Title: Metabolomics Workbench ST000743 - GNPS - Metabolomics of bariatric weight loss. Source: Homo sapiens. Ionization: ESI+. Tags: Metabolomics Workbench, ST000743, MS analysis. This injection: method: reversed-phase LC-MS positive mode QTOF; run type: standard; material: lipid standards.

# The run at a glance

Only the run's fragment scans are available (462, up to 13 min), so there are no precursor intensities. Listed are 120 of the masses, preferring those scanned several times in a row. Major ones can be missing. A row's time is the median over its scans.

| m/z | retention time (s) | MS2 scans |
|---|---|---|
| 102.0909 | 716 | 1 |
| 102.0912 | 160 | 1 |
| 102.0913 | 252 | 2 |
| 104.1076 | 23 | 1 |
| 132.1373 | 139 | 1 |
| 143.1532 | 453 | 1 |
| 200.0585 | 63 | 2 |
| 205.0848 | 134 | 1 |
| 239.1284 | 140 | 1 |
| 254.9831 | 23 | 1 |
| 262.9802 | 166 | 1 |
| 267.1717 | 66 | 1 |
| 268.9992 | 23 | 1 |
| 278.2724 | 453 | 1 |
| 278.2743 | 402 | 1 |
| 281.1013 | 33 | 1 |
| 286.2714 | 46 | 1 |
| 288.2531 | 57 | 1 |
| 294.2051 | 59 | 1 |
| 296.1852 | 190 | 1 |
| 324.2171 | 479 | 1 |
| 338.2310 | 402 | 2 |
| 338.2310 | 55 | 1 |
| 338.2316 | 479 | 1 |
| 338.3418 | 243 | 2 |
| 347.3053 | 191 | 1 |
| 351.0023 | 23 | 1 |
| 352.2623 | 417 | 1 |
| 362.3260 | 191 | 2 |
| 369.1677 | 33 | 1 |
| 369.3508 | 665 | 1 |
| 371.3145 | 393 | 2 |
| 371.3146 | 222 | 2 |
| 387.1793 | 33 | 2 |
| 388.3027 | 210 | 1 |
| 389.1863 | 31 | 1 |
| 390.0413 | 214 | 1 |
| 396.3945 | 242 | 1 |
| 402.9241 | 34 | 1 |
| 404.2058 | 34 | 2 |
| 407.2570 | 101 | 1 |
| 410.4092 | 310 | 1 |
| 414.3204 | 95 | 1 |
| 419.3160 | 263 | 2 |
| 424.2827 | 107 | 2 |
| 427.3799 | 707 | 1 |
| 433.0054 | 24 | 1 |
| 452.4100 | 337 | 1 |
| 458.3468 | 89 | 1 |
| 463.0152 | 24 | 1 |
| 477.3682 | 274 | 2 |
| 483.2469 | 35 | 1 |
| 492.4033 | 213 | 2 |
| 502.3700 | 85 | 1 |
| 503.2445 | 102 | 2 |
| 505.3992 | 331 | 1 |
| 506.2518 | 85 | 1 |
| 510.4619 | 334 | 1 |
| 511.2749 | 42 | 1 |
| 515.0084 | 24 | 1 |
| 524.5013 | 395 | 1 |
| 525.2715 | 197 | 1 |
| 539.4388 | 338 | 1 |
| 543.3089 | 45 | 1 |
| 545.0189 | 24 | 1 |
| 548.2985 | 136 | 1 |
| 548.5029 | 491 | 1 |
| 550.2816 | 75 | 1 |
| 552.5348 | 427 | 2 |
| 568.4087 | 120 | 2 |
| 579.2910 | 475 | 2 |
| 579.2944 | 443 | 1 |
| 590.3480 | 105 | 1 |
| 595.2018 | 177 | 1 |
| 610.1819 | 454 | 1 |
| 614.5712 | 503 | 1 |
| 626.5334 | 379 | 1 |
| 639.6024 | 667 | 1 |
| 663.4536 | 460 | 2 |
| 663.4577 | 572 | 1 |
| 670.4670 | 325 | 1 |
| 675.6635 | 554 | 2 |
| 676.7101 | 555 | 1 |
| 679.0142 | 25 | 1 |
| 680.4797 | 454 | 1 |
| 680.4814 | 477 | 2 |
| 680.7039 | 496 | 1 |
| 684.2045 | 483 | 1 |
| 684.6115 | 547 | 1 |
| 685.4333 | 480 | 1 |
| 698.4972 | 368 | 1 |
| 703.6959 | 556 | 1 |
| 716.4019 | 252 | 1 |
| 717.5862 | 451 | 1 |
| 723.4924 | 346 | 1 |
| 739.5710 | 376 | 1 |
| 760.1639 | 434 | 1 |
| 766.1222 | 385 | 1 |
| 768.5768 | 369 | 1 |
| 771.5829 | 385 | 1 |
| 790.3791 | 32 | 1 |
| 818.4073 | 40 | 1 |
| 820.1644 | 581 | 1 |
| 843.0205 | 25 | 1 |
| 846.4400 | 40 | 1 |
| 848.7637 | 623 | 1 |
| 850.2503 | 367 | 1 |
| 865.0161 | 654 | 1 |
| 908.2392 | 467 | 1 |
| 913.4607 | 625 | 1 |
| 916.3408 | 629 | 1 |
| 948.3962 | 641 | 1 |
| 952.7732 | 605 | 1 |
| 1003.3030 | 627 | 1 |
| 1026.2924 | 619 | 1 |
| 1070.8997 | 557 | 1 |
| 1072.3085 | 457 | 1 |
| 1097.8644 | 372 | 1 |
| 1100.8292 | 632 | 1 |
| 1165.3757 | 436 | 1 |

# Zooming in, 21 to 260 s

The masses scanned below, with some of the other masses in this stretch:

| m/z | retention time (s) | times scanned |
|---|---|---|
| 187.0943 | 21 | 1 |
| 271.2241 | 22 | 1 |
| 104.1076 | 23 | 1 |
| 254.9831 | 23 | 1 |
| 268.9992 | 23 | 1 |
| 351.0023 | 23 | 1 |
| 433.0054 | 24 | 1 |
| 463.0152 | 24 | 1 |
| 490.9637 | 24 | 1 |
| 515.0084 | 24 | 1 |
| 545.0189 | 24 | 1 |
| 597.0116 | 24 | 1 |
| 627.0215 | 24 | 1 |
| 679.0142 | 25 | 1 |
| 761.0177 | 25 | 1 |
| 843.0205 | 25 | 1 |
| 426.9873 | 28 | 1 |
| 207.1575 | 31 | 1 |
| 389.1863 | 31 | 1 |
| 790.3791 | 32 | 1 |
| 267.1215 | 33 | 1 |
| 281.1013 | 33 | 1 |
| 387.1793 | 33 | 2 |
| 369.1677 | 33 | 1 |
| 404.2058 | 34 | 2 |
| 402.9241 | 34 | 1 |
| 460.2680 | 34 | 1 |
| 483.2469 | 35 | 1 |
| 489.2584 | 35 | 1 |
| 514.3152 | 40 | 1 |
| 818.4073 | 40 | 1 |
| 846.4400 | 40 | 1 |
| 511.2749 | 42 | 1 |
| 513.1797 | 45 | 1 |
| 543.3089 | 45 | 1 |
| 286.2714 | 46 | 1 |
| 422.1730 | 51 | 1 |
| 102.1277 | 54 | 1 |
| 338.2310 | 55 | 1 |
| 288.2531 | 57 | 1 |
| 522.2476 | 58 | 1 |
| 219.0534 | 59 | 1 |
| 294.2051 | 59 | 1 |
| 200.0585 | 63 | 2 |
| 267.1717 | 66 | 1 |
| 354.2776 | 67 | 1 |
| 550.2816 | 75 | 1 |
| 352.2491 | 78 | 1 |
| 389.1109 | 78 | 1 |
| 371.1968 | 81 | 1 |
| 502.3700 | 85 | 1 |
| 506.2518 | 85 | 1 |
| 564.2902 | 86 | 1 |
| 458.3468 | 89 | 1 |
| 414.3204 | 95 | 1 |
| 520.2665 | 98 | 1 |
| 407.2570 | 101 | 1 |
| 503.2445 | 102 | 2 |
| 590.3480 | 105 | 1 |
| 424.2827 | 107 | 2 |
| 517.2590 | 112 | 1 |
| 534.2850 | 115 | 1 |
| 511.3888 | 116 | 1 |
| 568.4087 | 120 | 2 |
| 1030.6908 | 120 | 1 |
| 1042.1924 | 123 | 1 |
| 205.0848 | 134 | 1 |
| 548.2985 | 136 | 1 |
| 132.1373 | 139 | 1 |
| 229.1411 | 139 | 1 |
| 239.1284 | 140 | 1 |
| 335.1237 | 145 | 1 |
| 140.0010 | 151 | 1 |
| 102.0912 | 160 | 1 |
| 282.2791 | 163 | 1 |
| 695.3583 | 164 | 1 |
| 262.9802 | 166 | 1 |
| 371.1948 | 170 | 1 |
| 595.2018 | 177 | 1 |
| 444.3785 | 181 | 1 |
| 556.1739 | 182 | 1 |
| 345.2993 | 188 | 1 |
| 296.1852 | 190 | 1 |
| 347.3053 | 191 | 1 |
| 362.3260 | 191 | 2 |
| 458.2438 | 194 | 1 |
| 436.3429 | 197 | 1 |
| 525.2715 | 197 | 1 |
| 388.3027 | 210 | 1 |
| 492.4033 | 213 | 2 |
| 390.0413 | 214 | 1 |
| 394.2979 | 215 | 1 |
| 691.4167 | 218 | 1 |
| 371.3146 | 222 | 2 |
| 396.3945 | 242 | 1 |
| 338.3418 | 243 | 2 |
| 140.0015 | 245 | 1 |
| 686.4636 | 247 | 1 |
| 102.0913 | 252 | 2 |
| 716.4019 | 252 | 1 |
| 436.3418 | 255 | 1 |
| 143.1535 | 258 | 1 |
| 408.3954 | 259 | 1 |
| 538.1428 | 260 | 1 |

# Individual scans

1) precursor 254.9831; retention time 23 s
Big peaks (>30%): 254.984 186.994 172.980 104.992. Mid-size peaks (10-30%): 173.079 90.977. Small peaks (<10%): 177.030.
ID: Probably not a sample metabolite as such: salt cluster ion, C5H7O6Na4+. Confidence 0.97.

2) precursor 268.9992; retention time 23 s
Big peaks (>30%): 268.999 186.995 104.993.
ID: Probably not a sample metabolite as such: salt cluster ion, C6H9O6Na4+. Confidence 0.97.

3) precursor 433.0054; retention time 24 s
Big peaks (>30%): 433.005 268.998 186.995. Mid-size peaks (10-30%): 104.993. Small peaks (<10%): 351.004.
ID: Probably not a sample metabolite as such: salt cluster ion, C10H15O10Na6+. Confidence 0.83.

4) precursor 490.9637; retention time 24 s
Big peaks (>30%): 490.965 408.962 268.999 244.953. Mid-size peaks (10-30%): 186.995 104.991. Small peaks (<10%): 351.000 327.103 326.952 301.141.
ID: Probably not a sample metabolite as such: salt cluster ion, C10H15O10ClNa7+. Confidence 0.64.

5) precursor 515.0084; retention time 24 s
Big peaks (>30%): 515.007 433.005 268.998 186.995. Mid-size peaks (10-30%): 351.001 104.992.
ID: Probably not a sample metabolite as such: salt cluster ion, C12H18O12Na7+. Confidence 0.92.

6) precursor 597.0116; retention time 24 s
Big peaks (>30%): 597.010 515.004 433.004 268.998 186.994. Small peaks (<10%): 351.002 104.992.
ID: Probably not a sample metabolite as such: salt cluster ion, C14H21O14Na8+. Confidence 0.87.

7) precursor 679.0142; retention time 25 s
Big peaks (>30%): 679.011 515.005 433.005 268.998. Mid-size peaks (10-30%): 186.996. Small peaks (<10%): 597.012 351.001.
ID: Probably not a sample metabolite as such: salt cluster ion, C16H24O16Na9+. Confidence 0.87.

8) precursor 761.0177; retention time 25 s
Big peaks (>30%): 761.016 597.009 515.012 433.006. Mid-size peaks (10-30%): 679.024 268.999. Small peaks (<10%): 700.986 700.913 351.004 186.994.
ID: Probably not a sample metabolite as such: salt cluster ion, C18H27O18Na10+. Confidence 0.86.

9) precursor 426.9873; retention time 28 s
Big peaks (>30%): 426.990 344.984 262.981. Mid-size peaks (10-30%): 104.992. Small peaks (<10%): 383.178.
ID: Likely inorganic or metal-containing ion. Confidence 0.80.

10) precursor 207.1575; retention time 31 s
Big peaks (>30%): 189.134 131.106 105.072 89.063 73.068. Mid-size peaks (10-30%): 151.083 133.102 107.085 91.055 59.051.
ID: Tentative composition C10H23O4+. The call may need more than this one scan.

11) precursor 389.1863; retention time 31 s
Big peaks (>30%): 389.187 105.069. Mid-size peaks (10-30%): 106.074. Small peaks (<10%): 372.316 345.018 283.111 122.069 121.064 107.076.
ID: Ion C22H27O6+, likely [M+H]+ of C22H26O6; structure open. The selected precursor is its M+2 isotope peak. Confidence 0.74.

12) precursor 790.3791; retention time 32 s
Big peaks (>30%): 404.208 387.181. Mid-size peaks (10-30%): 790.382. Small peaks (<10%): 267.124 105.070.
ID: Ion C44H56NO12+, likely [2M+NH4]+ of C22H26O6; structure open. This ion alone may not settle the call. Confidence 0.85.
Annotated peaks:
  105.070 = C8H9+
  267.124 = C14H19O5+
  387.181 = C22H27O6+
  404.208 = C22H30NO6+
  790.382 = C44H56NO12+ precursor

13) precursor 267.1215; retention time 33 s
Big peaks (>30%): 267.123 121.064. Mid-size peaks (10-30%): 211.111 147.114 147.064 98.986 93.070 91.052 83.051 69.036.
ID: Tentative composition C14H19O5+. This scan alone may not settle the call. Confidence 0.73.
Annotated peaks:
  93.070 = C7H9+
  121.064 = C8H9O+
  147.064 = C6H11O4+
  267.123 = C14H19O5+ precursor

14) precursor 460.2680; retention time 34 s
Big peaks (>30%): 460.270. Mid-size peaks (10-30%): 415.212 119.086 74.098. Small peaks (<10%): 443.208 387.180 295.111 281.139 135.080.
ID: Tentative composition C26H38NO6+. Confidence 0.59.
Annotated peaks:
  74.098 = C4H12N+
  119.086 = C9H11+
  135.080 = C9H11O+
  281.139 = C15H21O5+
  387.180 = C22H27O6+ loss of C4H11N
  415.212 = C24H31O6+ loss of C2H7N
  460.270 = C26H38NO6+ precursor

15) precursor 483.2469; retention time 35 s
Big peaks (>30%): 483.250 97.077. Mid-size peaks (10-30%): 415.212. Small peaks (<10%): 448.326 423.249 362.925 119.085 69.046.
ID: By mass alone: 119.085 C9H11+, 97.077 C5H9N2+. No formula scored well. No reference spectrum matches.

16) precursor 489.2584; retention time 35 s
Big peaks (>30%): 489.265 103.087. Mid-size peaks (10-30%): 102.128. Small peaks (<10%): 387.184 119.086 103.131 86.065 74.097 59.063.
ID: By mass alone: 119.086 C9H11+, 103.087 C4H11N2O+, 102.128 C6H16N+, 74.097 C4H12N+. Ranked ion formulas (unconfirmed): C26H37N2O7+, score 0.15. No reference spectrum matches.

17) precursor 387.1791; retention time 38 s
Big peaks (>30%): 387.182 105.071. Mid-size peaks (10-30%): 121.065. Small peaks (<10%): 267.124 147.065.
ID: Appears at about the same time as scan 12, and together they fit one molecule, C22H26O6, as [2M+NH4]+ there and [M+H]+ here. The ion is then C22H27O6+.
Possible structures for C22H26O6 [M+H]+ (probability):
  Cc1ccc(C2OC3COC(c4ccc(C)cc4)OC3C(C(O)CO)O2)cc1 51%
  Cc1ccc(C2OCC(C3OC(c4ccc(C)cc4)OC3C(O)CO)O2)cc1 5%
  Cc1ccc(C2OCC(C(O)C(O)C3COC(c4ccc(C)cc4)O3)O2)cc1 4%
  other 40%
Annotated peaks:
  105.071 = C8H9+
  121.065 = C8H9O+
  147.065 = C6H11O4+
  267.124 = C14H19O5+
  387.182 = C22H27O6+ precursor

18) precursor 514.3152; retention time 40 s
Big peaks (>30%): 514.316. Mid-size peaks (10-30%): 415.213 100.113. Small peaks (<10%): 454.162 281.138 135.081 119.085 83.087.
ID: By mass alone: 119.085 C9H11+, 100.113 C6H14N+. Ranked ion formulas (unconfirmed): C30H44NO6+, score 0.41. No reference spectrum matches.

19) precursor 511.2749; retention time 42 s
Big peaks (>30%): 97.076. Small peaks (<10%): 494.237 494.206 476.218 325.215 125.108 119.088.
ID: By mass alone: 125.108 C7H13N2+, 97.076 C5H9N2+. No formula scored well. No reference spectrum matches.

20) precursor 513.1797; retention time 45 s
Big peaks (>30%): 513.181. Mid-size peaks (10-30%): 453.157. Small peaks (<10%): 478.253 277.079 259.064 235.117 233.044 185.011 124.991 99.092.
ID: Neutral losses: C2H4O2 to 453.157. By mass alone: 99.092 C5H11N2+. No formula scored well. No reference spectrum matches.

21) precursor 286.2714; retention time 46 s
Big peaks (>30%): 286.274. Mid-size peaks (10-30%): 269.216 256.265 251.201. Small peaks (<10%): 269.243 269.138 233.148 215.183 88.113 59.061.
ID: By mass alone: 59.061 C2H7N2+. No formula scored well. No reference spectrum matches.

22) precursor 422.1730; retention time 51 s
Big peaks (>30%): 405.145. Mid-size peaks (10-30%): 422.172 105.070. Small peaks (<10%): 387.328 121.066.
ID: Neutral losses: NH3 to 405.145. By mass alone: 105.070 C8H9+. Ranked ion formulas (unconfirmed): C20H28N3O5S+, score 0.47; C21H29NO6P+, score 0.12. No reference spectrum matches.

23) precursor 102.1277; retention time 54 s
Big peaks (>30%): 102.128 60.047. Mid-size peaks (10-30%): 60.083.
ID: Tentative composition C6H16N+.

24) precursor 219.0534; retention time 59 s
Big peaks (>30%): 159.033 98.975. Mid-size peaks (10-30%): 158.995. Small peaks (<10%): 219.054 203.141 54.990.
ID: Likely metal adduct ion. Confidence 0.60.

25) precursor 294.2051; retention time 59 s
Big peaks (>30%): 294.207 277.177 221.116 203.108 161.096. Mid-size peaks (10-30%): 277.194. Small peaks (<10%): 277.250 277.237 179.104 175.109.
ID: Ranked ion formulas (unconfirmed): C17H28NO3+, score 0.84. If C17H28NO3+: fragments: 221.116 C13H17O3+, 161.096 C11H13O+. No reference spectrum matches.

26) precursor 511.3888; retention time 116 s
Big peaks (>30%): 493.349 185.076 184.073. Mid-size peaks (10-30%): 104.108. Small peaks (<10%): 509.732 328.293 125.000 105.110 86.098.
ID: Ion C25H56N2O6P+, likely [M+NH4]+ of C25H52NO6P; structure open. Confidence 0.75. Class: Glycerophospholipids.
Annotated peaks:
  86.098 = C5H12N+
  104.108 = C5H14NO+
  125.000 = C2H6O4P+
  184.073 = C5H15NO4P+

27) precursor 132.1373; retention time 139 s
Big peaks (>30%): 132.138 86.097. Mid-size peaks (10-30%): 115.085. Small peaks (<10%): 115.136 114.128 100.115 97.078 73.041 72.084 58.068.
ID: Ion C7H18NO+, likely [M+H]+ of C7H17NO; structure open. Confidence 0.92. Class: Organonitrogen compounds.
Annotated peaks:
  86.097 = C5H12N+ loss of C2H6O
  114.128 = C7H16N+ loss of H2O
  132.138 = C7H18NO+ precursor

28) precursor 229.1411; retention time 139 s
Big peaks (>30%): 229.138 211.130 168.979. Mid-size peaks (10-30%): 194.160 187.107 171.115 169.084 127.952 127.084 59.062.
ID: Neutral losses: H2O to 211.130. No formula scored well. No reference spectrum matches.

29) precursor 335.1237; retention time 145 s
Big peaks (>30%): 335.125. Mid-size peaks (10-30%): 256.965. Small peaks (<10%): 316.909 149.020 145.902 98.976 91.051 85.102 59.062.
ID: Tentative composition C19H20NaO4+.

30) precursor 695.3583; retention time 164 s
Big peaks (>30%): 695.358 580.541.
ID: Tentative composition C35H57N2O8P2+. This ion alone may not settle the call.

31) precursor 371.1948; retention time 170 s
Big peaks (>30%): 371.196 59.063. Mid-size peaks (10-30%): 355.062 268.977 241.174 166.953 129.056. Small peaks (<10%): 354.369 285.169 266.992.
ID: No formula scored well. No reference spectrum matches.

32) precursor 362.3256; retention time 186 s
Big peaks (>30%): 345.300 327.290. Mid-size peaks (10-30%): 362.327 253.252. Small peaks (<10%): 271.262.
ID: Probably MG 17:0, C20H40O4, as [M+NH4]+. Confidence 0.83.
Annotated peaks:
  253.252 = C17H33O+
  271.262 = C17H35O2+ loss of C3H9NO2
  327.290 = C20H39O3+ loss of H2O + NH3
  345.300 = C20H41O4+ loss of NH3
  362.327 = C20H44NO4+ precursor

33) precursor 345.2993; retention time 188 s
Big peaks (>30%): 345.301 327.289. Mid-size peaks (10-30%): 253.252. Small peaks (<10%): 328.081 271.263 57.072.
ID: Comes out with scan 32, and together they fit one molecule, C20H40O4, as [M+NH4]+ there and [M+H]+ here. The ion is then C20H41O4+.
Annotated peaks:
  253.252 = C17H33O+ loss of C3H8O3
  271.263 = C17H35O2+ loss of C3H6O2
  327.289 = C20H39O3+ loss of H2O
  345.301 = C20H41O4+ precursor

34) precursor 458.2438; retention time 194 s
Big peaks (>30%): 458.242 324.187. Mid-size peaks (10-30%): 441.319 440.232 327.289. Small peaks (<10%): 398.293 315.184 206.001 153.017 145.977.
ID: Neutral losses: H2O to 440.232. No formula scored well. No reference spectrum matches.

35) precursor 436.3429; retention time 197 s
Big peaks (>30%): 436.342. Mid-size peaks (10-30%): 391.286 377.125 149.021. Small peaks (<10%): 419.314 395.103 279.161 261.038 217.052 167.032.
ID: Ion formula C26H46NO4+; adduct and structure open. This scan alone may not settle the call.

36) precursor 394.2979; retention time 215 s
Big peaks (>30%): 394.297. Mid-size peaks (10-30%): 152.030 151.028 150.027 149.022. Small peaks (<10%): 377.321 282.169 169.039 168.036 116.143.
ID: By mass alone: 116.143 C7H18N+. No formula scored well. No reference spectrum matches.

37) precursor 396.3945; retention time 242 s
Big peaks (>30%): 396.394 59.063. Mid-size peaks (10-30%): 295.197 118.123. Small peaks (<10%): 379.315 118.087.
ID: By mass alone: 118.123 C6H16NO+, 118.087 C5H12NO2+. No formula scored well. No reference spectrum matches.

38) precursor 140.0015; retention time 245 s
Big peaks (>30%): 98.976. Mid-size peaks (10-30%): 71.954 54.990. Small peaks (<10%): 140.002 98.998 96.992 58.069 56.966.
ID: Likely inorganic or metal-containing ion. Confidence 0.80.

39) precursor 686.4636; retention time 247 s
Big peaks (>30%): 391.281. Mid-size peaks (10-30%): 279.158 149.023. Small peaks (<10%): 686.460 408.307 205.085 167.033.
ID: Tentative composition C40H64NO8+. This ion alone may not settle the call. Confidence 0.56.
Annotated peaks:
  149.023 = C8H5O3+
  167.033 = C8H7O4+
  205.085 = C12H13O3+
  279.158 = C16H23O4+
  391.281 = C24H39O4+
  686.460 = C40H64NO8+ precursor

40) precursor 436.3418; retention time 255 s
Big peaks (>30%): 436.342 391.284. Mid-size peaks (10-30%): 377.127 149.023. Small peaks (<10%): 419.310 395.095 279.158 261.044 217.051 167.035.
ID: Ion formula C26H46NO4+; adduct and structure open. This ion alone may not settle the call. Confidence 0.92.
Annotated peaks:
  149.023 = C8H5O3+
  167.035 = C8H7O4+
  279.158 = C16H23O4+
  391.284 = C24H39O4+ loss of C2H7N
  436.342 = C26H46NO4+ precursor

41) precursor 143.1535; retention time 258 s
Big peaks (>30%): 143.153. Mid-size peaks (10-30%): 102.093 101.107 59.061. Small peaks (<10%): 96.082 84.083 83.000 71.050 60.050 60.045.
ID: Ion C8H19N2+, likely [M+H]+ of C8H18N2; structure open. Confidence 0.86. Class: Organonitrogen compounds.
Possible structures for C8H18N2 [M+H]+ (probability):
  N,N'-di(propan-2-yl)ethene-1,2-diamine, CC(C)NC=CNC(C)C 6%
  N,N'-di(propan-2-yl)ethanimidamide, CC(=NC(C)C)NC(C)C 6%
  other 88%
Annotated peaks:
  59.061 = C2H7N2+ loss of C6H12
  101.107 = C5H13N2+ loss of C3H6
  143.153 = C8H19N2+ precursor

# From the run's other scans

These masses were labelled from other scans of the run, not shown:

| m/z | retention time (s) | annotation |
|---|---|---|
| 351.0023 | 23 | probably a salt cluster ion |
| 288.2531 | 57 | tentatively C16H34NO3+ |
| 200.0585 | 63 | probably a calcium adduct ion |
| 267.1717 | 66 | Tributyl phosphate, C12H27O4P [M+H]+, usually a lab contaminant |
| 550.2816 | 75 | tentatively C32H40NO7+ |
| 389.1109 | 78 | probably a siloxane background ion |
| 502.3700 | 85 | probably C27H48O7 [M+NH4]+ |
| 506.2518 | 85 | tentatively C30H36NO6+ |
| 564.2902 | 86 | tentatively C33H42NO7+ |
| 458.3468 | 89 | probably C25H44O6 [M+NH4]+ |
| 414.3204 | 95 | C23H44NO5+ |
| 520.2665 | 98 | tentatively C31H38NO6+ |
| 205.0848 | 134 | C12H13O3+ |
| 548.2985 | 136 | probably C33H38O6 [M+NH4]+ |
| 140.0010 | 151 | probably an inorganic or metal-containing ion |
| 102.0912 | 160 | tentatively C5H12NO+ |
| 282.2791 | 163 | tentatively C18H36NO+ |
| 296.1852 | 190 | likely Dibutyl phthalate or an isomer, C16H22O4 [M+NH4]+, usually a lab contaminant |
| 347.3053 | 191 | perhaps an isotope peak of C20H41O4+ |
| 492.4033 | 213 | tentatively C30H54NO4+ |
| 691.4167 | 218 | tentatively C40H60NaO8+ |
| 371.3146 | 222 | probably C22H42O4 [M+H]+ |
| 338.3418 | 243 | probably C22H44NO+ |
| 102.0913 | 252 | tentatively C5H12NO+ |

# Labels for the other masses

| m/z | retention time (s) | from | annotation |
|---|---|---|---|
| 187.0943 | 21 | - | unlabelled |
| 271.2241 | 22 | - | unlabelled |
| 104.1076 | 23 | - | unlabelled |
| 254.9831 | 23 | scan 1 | probably a salt cluster ion |
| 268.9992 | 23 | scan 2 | probably a salt cluster ion |
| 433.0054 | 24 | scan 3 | probably a salt cluster ion |
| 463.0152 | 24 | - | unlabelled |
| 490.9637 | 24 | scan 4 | probably a salt cluster ion |
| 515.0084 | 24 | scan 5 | probably a salt cluster ion |
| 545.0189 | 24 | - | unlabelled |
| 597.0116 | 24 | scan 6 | probably a salt cluster ion |
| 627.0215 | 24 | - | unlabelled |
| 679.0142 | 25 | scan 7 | probably a salt cluster ion |
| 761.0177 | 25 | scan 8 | probably a salt cluster ion |
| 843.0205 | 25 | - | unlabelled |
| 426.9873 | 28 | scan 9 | probably an inorganic or metal-containing ion |
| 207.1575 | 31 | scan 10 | tentatively C10H23O4+ |
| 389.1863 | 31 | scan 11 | perhaps an isotope peak of C22H27O6+ |
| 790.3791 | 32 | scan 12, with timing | probably [2M+NH4]+ of the molecule that gives 387.1793 (C22H26O6) |
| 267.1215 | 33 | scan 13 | tentatively C14H19O5+ |
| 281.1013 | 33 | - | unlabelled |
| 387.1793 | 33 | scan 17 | probably C22H26O6 [M+H]+ |
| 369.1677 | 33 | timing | probably [M+H-H2O]+ of the molecule that gives 387.1793 (C22H26O6) |
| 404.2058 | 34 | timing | probably [M+NH4]+ of the molecule that gives 387.1793 (C22H26O6) |
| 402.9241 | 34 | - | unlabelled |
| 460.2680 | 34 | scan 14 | tentatively C26H38NO6+ |
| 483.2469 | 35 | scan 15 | unlabelled |
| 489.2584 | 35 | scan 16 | unlabelled |
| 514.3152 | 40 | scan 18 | unlabelled |
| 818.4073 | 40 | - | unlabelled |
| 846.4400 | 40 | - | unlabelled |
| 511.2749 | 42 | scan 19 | unlabelled |
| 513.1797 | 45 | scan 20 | unlabelled |
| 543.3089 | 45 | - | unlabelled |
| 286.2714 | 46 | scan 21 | unlabelled |
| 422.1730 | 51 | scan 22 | unlabelled |
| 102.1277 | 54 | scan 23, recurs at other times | tentatively C6H16N+ (perhaps background, or a peak's tail) |
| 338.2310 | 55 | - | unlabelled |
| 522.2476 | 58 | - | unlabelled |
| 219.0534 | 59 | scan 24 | probably a metal adduct ion |
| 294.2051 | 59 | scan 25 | unlabelled |
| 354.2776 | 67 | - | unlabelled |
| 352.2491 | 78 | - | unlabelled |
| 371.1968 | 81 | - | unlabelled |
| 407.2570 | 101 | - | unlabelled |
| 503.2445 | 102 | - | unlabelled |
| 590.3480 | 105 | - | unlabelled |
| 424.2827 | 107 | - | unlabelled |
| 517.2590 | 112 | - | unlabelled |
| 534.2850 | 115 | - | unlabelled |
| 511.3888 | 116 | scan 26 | probably C25H52NO6P [M+NH4]+ |
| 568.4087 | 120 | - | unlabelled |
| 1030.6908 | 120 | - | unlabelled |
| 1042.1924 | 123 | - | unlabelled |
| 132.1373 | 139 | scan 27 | probably C7H17NO [M+H]+ |
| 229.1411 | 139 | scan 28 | unlabelled |
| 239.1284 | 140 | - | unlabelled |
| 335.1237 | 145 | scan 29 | tentatively C19H20NaO4+ |
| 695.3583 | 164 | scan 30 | tentatively C35H57N2O8P2+ |
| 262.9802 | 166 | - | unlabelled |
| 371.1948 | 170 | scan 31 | unlabelled |
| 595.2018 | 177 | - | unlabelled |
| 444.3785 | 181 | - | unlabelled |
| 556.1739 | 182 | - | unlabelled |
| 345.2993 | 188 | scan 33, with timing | probably [M+H]+ of the molecule that gives 362.3260 (likely MG 17:0) |
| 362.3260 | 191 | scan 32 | likely MG 17:0, C20H40O4 [M+NH4]+ |
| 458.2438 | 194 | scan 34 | unlabelled |
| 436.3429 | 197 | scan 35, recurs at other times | probably C26H46NO4+ (perhaps background, or a peak's tail) |
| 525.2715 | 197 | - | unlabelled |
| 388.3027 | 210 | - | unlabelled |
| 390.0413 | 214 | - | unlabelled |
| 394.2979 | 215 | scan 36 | unlabelled |
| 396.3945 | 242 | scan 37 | unlabelled |
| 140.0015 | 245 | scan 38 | probably an inorganic or metal-containing ion |
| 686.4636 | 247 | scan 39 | tentatively C40H64NO8+ |
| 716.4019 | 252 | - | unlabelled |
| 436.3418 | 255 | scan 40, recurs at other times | probably C26H46NO4+ (perhaps background, or a peak's tail) |
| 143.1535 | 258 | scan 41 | probably C8H18N2 [M+H]+ |
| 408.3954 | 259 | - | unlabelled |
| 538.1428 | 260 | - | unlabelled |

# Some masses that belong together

- At 33 s, 4 masses probably come from one molecule, C22H26O6: 387.1793 [M+H]+, 404.2058 [M+NH4]+, 369.1677 [M+H-H2O]+ and 790.3791 [2M+NH4]+.
- At 191 s, 2 masses probably come from one molecule, likely MG 17:0 (C20H40O4): 362.3260 [M+NH4]+ and 345.2993 [M+H]+.